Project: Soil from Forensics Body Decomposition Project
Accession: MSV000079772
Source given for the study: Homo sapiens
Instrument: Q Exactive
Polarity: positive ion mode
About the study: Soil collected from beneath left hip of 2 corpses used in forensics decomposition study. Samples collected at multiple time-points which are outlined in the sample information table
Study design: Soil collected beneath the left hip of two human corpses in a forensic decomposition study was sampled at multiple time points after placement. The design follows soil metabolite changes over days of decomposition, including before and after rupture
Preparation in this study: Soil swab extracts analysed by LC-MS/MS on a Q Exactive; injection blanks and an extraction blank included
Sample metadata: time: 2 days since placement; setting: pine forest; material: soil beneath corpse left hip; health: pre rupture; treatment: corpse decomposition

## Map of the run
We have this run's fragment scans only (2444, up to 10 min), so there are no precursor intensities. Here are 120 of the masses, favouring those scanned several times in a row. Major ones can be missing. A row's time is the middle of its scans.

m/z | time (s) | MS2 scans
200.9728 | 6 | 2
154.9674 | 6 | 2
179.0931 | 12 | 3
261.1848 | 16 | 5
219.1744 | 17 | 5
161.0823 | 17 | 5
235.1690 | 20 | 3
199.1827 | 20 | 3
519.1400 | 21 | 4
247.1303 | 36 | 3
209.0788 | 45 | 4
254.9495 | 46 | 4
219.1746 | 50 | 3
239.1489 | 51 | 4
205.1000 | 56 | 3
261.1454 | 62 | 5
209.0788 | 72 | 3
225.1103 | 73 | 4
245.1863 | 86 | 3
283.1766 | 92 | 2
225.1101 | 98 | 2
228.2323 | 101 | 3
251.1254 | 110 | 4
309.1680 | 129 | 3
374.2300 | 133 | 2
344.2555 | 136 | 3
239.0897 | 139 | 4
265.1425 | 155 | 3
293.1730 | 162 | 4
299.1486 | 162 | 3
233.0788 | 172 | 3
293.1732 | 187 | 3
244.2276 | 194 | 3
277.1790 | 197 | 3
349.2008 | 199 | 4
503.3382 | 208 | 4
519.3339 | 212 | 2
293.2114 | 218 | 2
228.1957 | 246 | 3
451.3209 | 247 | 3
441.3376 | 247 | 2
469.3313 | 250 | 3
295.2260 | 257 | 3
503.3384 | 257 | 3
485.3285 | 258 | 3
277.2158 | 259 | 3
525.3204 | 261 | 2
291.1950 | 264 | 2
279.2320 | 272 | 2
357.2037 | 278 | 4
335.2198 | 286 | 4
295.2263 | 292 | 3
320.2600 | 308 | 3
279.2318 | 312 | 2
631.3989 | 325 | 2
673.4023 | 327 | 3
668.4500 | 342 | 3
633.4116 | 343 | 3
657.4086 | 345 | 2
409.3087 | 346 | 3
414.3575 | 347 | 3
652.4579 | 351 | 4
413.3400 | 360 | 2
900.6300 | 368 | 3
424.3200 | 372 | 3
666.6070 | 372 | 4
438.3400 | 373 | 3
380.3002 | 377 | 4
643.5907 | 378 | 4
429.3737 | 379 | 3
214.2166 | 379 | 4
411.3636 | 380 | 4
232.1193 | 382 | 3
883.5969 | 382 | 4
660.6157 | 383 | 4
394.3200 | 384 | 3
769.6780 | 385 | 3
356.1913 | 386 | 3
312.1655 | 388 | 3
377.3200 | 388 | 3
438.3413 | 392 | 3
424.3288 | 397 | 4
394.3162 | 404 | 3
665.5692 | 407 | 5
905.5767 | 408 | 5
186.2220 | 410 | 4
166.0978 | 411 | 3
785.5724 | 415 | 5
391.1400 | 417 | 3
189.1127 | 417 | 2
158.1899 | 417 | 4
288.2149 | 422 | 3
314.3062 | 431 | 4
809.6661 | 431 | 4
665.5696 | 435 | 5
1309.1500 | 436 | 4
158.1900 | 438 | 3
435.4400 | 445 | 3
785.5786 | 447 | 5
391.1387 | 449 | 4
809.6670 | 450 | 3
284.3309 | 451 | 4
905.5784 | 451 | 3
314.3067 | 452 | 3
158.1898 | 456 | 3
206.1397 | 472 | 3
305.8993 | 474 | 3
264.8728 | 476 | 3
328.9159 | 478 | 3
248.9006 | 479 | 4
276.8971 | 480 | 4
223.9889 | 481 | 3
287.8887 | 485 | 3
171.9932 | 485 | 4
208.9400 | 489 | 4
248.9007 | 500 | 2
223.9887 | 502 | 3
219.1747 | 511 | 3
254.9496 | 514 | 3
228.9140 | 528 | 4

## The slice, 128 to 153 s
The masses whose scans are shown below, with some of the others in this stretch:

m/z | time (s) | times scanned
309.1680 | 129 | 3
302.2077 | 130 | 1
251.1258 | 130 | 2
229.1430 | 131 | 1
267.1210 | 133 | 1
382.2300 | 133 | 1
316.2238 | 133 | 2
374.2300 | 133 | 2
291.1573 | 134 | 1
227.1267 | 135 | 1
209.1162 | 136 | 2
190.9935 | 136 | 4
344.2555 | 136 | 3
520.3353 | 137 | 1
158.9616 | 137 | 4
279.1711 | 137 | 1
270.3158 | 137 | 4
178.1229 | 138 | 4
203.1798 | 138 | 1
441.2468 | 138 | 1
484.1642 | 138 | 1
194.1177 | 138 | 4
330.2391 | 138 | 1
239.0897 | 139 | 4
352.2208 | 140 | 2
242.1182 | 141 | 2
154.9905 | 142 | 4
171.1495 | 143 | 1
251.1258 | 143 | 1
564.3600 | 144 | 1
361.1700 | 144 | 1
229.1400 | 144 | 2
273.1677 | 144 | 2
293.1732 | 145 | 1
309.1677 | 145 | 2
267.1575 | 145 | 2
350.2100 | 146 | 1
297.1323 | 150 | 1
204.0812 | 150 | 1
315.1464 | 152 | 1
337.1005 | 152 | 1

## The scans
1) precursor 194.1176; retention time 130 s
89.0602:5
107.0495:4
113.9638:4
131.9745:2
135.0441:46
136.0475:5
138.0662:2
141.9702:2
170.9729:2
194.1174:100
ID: The ion is C11H16NO2+.
Fragment ions:
  194.1174: C11H16NO2+ precursor
  135.0441: C8H7O2+ (loss of C3H9N)
  107.0495: C7H7O+ (loss of C4H9NO)

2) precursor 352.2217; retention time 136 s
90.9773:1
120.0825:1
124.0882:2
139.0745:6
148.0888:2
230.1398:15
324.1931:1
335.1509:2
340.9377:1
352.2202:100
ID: C16H31N3NaO4+; most likely C16H31N3O4 as [M+Na]+. No structure assigned. Likely class: Polypeptides. This ion alone may not settle the call.
Fragment ions:
  352.2202: C16H31N3NaO4+ precursor
  230.1398: C11H20NO4+
  148.0888: C10H12O+•
  139.0745: C6H9N3O+•

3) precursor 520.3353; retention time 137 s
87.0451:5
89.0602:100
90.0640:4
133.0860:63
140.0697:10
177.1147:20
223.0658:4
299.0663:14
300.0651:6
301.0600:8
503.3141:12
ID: C22H46O12, [M+NH4]+: undecaethylene glycol or an isomer (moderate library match). OCCOCCOCCOCCOCCOCCOCCOCCOCCOCCOCCO. Belongs to Organic oxygen compounds > Organooxygen compounds.
Fragment ions:
  177.1147: C11H15NO+•
  133.0860: C6H13O3+
  89.0602: C4H9O2+
  87.0451: C4H7O2+

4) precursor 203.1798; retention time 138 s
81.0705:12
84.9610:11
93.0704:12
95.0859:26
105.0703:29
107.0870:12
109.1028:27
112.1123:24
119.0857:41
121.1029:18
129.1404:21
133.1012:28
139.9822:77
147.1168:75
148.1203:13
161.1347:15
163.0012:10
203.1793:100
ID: Best ion formula, uncertain: C15H23+. This spectrum alone may not be enough to confirm it.

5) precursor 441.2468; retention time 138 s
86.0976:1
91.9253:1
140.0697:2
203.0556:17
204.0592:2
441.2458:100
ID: C21H38NaO8+; most likely C21H38O8 as [M+Na]+. No structure assigned.
Fragment ions:
  441.2458: C21H38NaO8+ precursor
  203.0556: C8H11O6+
Possible structures for C21H38O8 [M+Na]+ (probability):
  CC12CCC(C(C)(C)OC3OC(CO)C(O)C(O)C3O)CC1C(C)(O)C(O)CC2: 0.06
  CC(C)(O)C1CCC2(C)C(O)CCC(C)(OC3OC(CO)C(O)C(O)C3O)C2C1: 0.05
  CC1(O)CCC(C(C)(C)OC2OC(CO)C(O)C(O)C2O)CC2C(CO)CCC21: 0.03
  other: 0.86

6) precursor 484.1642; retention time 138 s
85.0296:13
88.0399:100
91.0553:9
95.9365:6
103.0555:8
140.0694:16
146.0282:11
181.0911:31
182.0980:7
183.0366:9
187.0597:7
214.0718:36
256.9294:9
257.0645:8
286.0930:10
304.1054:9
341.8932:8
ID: Low-mass fragments fit 91.0553 C7H7+, 88.0399 C3H6NO2+.

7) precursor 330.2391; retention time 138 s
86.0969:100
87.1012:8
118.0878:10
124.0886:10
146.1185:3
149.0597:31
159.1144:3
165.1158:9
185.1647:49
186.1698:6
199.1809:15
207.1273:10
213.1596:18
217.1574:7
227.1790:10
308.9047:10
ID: Appears at about the same time as scan 2, and the two masses fit one molecule, C16H31N3O4, as [M+Na]+ there and [M+H]+ here. [M+H]+ of C16H31N3O4; a weak lead is Ile-Val-Val, CCC(C)C(N)C(=O)NC(C(=O)NC(C(=O)O)C(C)C)C(C)C or something close to it.
Fragment ions:
  213.1596: C11H21N2O2+
  199.1809: C11H23N2O+
  185.1647: C10H21N2O+
  149.0597: C9H9O2+
  86.0969: C5H12N+
Possible structures for C16H31N3O4 [M+H]+ (probability):
  Ile-Val-Val, CCC(C)C(N)C(=O)NC(C(=O)NC(C(=O)O)C(C)C)C(C)C: 0.24
  Leu-Val-Val, CC(C)CC(N)C(=O)NC(C(=O)NC(C(=O)O)C(C)C)C(C)C: 0.12
  other: 0.64

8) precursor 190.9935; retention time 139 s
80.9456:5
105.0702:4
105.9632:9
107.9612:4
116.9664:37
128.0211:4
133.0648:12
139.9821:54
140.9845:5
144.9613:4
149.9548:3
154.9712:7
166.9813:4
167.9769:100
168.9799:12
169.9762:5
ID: Reads as inorganic or metal-containing ion.

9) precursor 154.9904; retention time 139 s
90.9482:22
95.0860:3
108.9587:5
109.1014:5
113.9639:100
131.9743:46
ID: Likely iron adduct ion: FeC4H7N2O+.

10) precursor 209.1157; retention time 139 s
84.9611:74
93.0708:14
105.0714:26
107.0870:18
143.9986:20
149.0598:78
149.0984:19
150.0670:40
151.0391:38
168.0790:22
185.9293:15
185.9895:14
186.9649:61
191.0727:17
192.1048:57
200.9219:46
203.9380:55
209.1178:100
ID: No confident match or formula.

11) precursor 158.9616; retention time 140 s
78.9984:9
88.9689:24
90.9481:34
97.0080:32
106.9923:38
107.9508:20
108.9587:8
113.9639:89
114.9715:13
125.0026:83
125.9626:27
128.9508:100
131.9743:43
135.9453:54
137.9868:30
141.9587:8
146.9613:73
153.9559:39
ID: Reads as salt cluster ion.

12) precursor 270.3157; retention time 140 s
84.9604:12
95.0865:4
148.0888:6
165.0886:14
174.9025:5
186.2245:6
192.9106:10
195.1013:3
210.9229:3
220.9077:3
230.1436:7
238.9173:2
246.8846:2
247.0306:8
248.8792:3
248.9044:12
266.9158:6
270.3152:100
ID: Best ion formula, uncertain: C18H40N+. This scan alone may not settle the call.

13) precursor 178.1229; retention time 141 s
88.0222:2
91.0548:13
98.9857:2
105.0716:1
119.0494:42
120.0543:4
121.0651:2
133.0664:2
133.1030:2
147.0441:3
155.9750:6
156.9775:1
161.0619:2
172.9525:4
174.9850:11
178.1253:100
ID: Losses from the precursor: C3H9N to 119.0494. Low-mass fragments fit 91.0548 C7H7+. Commonly read as 91.0548 (benzyl or tropylium), though other structures fit. Tentative formulas, best first: C11H16NO+ 0.17.

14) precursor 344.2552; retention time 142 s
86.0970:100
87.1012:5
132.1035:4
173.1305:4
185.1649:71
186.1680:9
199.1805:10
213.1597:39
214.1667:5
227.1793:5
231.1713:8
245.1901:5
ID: [M+H]+ of C17H33N3O4; a weak lead is Val-Leu-Ile, CCC(C)C(NC(=O)C(CC(C)C)NC(=O)C(N)C(C)C)C(=O)O or something close to it. Likely class: Polypeptides.
Fragment ions:
  231.1713: C11H23N2O3+
  213.1597: C11H21N2O2+
  199.1805: C11H23N2O+
  185.1649: C10H21N2O+
  86.0970: C5H12N+

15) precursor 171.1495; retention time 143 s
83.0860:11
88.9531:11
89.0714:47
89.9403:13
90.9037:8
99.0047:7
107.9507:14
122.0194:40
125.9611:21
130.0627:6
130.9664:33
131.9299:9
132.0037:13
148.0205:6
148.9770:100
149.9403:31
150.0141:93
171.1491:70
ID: Best ion formula, uncertain: C9H19N2O+. This spectrum alone may not be enough to confirm it. Some main peaks are unassigned, so the spectrum may be mixed.

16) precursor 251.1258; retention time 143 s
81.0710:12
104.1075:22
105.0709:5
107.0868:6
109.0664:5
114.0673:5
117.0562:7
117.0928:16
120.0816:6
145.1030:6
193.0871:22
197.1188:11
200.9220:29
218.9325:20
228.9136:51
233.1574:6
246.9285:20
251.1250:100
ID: Low-mass fragments fit 120.0816 C8H10N+, 104.1075 C5H14NO+, 81.0710 C6H9+. Commonly read as 104.1075 (choline), though other structures fit.

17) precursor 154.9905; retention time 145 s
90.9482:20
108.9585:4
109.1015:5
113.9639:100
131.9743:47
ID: Likely iron adduct ion: FeC4H7N2O+.

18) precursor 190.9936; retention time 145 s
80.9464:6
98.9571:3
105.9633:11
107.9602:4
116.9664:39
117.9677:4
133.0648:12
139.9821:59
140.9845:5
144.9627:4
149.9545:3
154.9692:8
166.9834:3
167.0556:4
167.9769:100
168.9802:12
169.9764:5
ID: Reads as inorganic or metal-containing ion.

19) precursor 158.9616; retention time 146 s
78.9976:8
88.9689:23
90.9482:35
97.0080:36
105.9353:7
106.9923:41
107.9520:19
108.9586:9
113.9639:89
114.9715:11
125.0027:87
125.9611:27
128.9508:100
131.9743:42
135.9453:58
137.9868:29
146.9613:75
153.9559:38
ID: Reads as salt cluster ion.

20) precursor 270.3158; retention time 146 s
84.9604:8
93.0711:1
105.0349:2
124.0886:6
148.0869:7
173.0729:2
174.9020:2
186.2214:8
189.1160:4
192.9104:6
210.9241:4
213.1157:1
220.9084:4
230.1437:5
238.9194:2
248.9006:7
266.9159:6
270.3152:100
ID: Best ion formula, uncertain: C18H40N+. This scan alone may not settle the call.

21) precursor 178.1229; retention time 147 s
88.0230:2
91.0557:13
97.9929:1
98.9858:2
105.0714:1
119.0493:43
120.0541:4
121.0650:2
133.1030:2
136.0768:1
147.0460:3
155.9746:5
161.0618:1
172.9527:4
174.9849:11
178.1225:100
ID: The ion is C11H16NO+.
Fragment ions:
  178.1225: C11H16NO+ precursor
  121.0650: C8H9O+ (loss of C3H7N)
  119.0493: C8H7O+ (loss of C3H9N)

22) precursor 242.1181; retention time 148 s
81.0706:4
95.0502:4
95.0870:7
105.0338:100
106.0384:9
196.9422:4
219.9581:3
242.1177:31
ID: Best ion formula, uncertain: C15H16NO2+. This scan alone may not settle the call.
Fragment ions:
  242.1177: C15H16NO2+ precursor
  105.0338: C7H5O+
  81.0706: C6H9+

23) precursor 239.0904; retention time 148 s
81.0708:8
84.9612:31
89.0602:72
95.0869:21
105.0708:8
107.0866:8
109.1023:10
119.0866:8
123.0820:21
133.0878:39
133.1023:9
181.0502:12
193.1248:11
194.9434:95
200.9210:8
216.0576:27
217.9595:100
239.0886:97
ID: Low-mass fragments fit 109.1023 C8H13+, 107.0866 C8H11+, 105.0708 C8H9+, 89.0602 C4H9O2+, 81.0708 C6H9+. Commonly read as 89.0602 (polyethylene glycol unit), though other structures fit.

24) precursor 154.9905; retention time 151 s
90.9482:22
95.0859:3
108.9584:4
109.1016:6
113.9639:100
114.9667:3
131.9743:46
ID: Reads as inorganic or metal-containing ion.

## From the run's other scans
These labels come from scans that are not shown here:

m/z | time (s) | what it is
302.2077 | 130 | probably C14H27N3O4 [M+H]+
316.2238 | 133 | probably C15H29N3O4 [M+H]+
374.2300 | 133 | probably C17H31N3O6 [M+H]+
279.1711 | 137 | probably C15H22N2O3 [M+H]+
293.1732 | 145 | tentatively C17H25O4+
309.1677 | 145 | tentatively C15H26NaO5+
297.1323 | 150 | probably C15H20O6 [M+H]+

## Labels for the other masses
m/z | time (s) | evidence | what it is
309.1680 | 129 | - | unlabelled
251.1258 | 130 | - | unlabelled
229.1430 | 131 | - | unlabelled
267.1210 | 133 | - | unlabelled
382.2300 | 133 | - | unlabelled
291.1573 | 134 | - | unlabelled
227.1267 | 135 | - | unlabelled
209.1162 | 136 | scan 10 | unlabelled
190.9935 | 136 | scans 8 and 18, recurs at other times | probably an inorganic or metal-containing ion (perhaps background, or a peak's tail)
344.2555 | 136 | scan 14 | tentatively Val-Leu-Ile or an isomer, C17H33N3O4 [M+H]+
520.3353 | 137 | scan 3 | tentatively undecaethylene glycol or an isomer, C22H46O12 [M+NH4]+, usually a lab contaminant
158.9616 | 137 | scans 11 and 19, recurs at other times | probably a salt cluster ion (perhaps background, or a peak's tail)
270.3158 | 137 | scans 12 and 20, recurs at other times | tentatively C18H40N+ (perhaps background, or a peak's tail)
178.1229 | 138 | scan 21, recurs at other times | C11H16NO+ (perhaps background, or a peak's tail)
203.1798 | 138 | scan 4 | tentatively C15H23+
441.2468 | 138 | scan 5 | probably C21H38O8 [M+Na]+
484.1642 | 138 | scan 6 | unlabelled
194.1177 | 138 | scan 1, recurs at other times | C11H16NO2+ (perhaps background, or a peak's tail)
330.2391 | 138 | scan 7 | tentatively Ile-Val-Val or an isomer, C16H31N3O4 [M+H]+
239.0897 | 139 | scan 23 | unlabelled
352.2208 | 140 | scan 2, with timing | probably [M+Na]+ of the molecule that gives 330.2391 (tentatively Ile-Val-Val or an isomer)
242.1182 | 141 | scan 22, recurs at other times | tentatively C15H16NO2+ (perhaps background, or a peak's tail)
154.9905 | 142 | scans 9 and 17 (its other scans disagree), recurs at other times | probably an iron adduct ion (perhaps background, or a peak's tail)
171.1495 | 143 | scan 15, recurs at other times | tentatively C9H19N2O+ (the spectrum may be mixed) (perhaps background, or a peak's tail)
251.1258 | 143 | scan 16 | unlabelled
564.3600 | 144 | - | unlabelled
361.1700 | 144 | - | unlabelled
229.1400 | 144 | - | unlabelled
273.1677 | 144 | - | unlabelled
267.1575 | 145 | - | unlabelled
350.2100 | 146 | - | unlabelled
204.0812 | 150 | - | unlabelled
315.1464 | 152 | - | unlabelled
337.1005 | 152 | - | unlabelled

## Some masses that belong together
- At 138 s, 2 masses probably come from one molecule, tentatively Ile-Val-Val or an isomer (C16H31N3O4): 330.2391 [M+H]+ and 352.2208 [M+Na]+.